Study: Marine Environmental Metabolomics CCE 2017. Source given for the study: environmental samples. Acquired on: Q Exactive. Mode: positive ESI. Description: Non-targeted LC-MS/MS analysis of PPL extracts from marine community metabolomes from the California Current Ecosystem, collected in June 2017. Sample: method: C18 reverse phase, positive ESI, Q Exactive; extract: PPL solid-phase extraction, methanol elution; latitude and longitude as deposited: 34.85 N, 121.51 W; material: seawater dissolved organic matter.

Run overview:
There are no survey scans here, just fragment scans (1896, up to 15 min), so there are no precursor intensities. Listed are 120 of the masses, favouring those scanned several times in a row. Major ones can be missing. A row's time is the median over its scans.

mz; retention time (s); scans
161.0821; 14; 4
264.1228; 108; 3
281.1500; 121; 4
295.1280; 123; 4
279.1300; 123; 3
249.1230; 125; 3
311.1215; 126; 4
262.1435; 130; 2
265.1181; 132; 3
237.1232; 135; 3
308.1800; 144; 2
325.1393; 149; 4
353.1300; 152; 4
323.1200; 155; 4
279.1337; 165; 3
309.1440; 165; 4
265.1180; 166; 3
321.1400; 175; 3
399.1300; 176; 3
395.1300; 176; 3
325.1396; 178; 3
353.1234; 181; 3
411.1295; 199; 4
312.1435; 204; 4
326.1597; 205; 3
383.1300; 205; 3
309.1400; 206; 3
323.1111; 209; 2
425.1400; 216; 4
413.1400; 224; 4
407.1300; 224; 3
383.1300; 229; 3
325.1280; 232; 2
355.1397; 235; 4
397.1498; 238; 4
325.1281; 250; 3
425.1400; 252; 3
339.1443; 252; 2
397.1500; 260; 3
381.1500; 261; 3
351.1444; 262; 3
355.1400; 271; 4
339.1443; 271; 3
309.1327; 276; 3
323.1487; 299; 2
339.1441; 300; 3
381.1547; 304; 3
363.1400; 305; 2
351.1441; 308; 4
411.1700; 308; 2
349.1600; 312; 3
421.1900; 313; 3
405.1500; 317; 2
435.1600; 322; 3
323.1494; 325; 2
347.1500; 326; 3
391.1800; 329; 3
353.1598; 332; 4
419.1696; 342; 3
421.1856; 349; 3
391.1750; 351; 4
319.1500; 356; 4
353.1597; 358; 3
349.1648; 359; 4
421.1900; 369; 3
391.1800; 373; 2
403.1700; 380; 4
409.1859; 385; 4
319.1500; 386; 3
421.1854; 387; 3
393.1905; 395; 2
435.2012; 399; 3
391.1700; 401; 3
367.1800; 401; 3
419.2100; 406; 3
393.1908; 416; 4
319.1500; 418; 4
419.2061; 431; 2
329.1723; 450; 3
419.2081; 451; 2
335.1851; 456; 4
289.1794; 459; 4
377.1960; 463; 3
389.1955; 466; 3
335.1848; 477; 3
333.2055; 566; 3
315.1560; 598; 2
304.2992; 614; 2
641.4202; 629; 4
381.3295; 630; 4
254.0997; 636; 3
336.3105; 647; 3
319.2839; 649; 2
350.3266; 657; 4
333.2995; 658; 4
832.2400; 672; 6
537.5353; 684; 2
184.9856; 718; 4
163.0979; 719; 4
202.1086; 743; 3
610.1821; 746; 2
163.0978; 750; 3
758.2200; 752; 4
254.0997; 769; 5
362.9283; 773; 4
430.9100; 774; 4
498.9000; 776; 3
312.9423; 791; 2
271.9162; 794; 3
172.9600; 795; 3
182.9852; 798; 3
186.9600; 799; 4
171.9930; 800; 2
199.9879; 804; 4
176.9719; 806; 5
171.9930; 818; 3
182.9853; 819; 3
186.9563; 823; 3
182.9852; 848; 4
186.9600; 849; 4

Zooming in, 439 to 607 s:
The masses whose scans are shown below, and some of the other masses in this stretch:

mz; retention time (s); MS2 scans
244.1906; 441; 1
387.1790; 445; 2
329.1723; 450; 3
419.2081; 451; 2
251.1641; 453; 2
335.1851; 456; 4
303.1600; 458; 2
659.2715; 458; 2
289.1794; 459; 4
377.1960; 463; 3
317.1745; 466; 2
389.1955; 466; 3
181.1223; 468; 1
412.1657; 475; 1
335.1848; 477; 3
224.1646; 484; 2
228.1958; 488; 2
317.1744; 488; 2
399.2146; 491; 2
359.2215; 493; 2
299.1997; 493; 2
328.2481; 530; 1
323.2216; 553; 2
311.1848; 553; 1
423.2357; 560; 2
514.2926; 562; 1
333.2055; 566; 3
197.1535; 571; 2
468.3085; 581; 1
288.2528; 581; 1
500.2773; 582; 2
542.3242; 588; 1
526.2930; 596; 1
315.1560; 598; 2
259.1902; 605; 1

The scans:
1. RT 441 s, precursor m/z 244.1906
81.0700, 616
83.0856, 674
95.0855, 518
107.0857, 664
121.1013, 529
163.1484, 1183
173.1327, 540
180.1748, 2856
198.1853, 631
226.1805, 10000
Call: C13H25NO3, seen as [M+H]+. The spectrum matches N-Undecanoylglycine, CCCCCCCCCCC(=O)NCC(=O)O (MSI level 2). The spectrum does not place double bonds or branches. Class: Organic acids and derivatives / Carboxylic acids and derivatives.
Fragment ions:
81.0700 C6H9+ loss of C7H17NO3
83.0856 C6H11+ loss of C7H15NO3
95.0855 C7H11+ loss of C6H15NO3
107.0857 C8H11+
121.1013 C9H13+
163.1484 C12H19+
173.1327 C13H17+
180.1748 C12H22N+ loss of CH2O2 + H2O
198.1853 C12H24NO+ loss of CH2O2
226.1805 C13H24NO2+ loss of H2O

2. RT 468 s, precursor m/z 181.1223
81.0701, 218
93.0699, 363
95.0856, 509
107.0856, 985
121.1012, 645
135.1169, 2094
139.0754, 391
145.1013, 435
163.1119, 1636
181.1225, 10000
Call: C11H16O2, seen as [M+H]+. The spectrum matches Dihydroactinidiolide, CC1(C)CCCC2(C)OC(=O)C=C12 (MSI level 2). Class: Benzofurans.
Fragment ions:
81.0701 C6H9+ loss of C5H8O2
93.0699 C7H9+ loss of C4H8O2
95.0856 C7H11+ loss of C4H6O2
107.0856 C8H11+ loss of C3H6O2
121.1012 C9H13+ loss of C2H4O2
135.1169 C10H15+ loss of CH2O2
139.0754 C8H11O2+ loss of C3H6
163.1119 C11H15O+ loss of H2O
181.1225 C11H17O2+ precursor

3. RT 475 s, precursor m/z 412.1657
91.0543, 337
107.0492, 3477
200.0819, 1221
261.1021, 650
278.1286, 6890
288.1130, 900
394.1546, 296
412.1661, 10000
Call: Coelenteramide, C25H21N3O3, [M+H]+, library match (level 2). SMILES O=C(Cc1ccc(O)cc1)Nc1ncc(-c2ccc(O)cc2)nc1Cc1ccccc1 Stereochemistry is not determined. Class: Benzene and substituted derivatives.
Fragment ions:
91.0543 C7H7+ benzyl/tropylium
107.0492 C7H7O+ hydroxybenzyl
200.0819 C11H10N3O+
261.1021 C17H13N2O+ from *c1ncc(-c2ccc(O)cc2)nc1Cc1ccccc1
278.1286 C17H16N3O+ from *Nc1ncc(-c2ccc(O)cc2)nc1Cc1ccccc1
288.1130 C18H14N3O+ loss of C7H8O2
394.1546 C25H20N3O2+ loss of H2O
412.1661 C25H22N3O3+ precursor

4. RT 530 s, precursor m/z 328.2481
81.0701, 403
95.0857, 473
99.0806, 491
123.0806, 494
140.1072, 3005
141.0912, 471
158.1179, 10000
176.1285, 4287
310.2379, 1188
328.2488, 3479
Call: C18H33NO4, [M+H]+, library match (level 2). SMILES CC(C)CC1NC(=O)CCCCCCCC(C)OC(=O)CC1O Regioisomers cannot be ruled out by MS2.
Fragment ions:
123.0806 C8H11O+
140.1072 C8H14NO+ loss of C10H20O3
158.1179 C8H16NO2+ loss of C10H18O2
176.1285 C8H18NO3+ loss of C10H16O
310.2379 C18H32NO3+ loss of H2O
328.2488 C18H34NO4+ precursor

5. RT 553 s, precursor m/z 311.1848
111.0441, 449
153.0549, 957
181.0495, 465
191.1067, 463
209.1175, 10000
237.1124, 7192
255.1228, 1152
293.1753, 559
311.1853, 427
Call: pranolium, C18H26NO2, [M+Na]+, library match (level 2). SMILES OC(COc1cccc2ccccc12)C[N+](C)(C)C(C)C A positional isomer or stereoisomer could give the same spectrum. Belongs to Benzenoids / Naphthalenes.
Fragment ions:
111.0441 C6H7O2+
191.1067 C12H15O2+ loss of C6H11NNa
209.1175 C13H16NNa+•
237.1124 C14H16NNaO+•
255.1228 C14H18NNaO2+•
311.1853 C18H26NNaO2+ precursor

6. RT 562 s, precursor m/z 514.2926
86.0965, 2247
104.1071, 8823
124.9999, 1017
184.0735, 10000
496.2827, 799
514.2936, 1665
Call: Fragments are those of a lysophosphatidylcholine. Mass fits LPC 18:5, C26H44NO7P, as [M+H]+. Double-bond position and branching are not determined.
Fragment ions:
86.0965 C5H12N+
104.1071 C5H14NO+
124.9999 C2H6O4P+
184.0735 C5H15NO4P+
496.2827 C26H43NO6P+ loss of H2O
514.2936 C26H45NO7P+ precursor

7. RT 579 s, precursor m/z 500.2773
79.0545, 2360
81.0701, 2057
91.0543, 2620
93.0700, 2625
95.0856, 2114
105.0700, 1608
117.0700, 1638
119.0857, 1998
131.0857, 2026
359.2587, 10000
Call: Fragments are those of a lysophosphatidylethanolamine. Mass fits LPE 20:5, C25H42NO7P, as [M+H]+. The chain is known only by its carbons and double bonds.
Fragment ions:
79.0545 C6H7+
81.0701 C6H9+
91.0543 C7H7+
93.0700 C7H9+
95.0856 C7H11+
105.0700 C8H9+
117.0700 C9H9+
119.0857 C9H11+
131.0857 C10H11+
359.2587 C23H35O3+ loss of C2H8NO4P

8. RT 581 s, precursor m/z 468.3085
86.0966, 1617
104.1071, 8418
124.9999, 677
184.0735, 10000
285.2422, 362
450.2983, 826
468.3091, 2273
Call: [M+H]+ of LPC 14:0, C22H46NO7P (rule-based lipid annotation). The spectrum gives chain length, not branching or attachment site.
Fragment ions:
86.0966 C5H12N+
104.1071 C5H14NO+
124.9999 C2H6O4P+
184.0735 C5H15NO4P+
450.2983 C22H45NO6P+ loss of H2O
468.3091 C22H47NO7P+ precursor

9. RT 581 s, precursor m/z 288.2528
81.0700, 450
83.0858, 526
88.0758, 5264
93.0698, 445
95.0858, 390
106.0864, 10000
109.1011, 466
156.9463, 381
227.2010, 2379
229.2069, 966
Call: Level 2: Lauryl diethanolamide | C16H33NO3 | [M+H]+ | CCCCCCCCCCCC(=O)N(CCO)CCO Chain, branch and double-bond positions are not determined. Class: Fatty Acyls.
Fragment ions:
81.0700 C6H9+
83.0858 C6H11+
88.0758 C4H10NO+
95.0858 C7H11+
106.0864 C4H12NO2+ loss of C12H22O
109.1011 C8H13+
227.2010 C14H27O2+ loss of C2H7NO

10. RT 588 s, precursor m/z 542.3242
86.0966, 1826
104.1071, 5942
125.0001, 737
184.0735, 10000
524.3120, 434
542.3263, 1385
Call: lysophosphatidylcholine; LPC 20:5; C28H48NO7P; [M+H]+.
Fragment ions:
86.0966 C5H12N+
104.1071 C5H14NO+
125.0001 C2H6O4P+
184.0735 C5H15NO4P+
542.3263 C28H49NO7P+ precursor

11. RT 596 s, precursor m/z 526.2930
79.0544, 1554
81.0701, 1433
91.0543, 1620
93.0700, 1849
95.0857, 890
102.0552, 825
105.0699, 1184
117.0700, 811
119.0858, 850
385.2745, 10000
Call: [M+H]+ of LPE 22:6, C27H44NO7P (rule-based lipid annotation). Double-bond position and branching are not determined.
Fragment ions:
79.0544 C6H7+
81.0701 C6H9+
91.0543 C7H7+
93.0700 C7H9+
95.0857 C7H11+
102.0552 C4H8NO2+
105.0699 C8H9+
117.0700 C9H9+
119.0858 C9H11+
385.2745 C25H37O3+ loss of C2H8NO4P

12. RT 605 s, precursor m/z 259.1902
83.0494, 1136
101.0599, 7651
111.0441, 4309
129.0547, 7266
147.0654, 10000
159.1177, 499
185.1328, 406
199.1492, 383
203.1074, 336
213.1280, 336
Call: C14H26O4, [M+H]+: dibutyladipate or an isomer (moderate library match). CCCCOC(=O)CCCCC(=O)OCCCC. Compound class: Lipids and lipid-like molecules / Fatty Acyls.
Fragment ions:
83.0494 C5H7O+ loss of C9H20O3
101.0599 C5H9O2+ loss of C9H18O2
111.0441 C6H7O2+
129.0547 C6H9O3+ loss of C8H18O
147.0654 C6H11O4+ loss of C8H16

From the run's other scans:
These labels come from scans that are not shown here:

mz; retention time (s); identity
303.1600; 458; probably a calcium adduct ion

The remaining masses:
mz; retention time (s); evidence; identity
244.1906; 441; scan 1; putatively N-Undecanoylglycine or an isomer, C13H25NO3 [M+H]+
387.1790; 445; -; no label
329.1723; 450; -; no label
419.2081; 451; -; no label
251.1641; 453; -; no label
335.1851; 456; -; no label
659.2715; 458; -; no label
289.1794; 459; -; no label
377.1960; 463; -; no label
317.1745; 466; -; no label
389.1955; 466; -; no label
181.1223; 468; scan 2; putatively Dihydroactinidiolide, C11H16O2 [M+H]+
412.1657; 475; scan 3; putatively Coelenteramide, C25H21N3O3 [M+H]+
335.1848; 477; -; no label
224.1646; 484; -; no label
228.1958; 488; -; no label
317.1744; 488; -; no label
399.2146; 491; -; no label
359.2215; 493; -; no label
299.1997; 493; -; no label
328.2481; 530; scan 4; putatively CC(C)CC1NC(=O)CCCCCCCC(C)OC(=O)CC1O, C18H33NO4 [M+H]+
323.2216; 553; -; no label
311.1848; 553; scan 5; putatively pranolium, C18H26NO2 [M+Na]+
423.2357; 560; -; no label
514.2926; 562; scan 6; LPC 18:5, C26H44NO7P [M+H]+
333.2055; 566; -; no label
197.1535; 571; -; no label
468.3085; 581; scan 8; LPC 14:0, C22H46NO7P [M+H]+
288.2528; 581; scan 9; putatively Lauryl diethanolamide or an isomer, C16H33NO3 [M+H]+, usually a lab contaminant
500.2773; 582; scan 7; LPE 20:5, C25H42NO7P [M+H]+
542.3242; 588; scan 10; LPC 20:5, C28H48NO7P [M+H]+
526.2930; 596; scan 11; LPE 22:6, C27H44NO7P [M+H]+
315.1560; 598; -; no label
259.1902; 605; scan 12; tentatively dibutyladipate or an isomer, C14H26O4 [M+H]+, usually a lab contaminant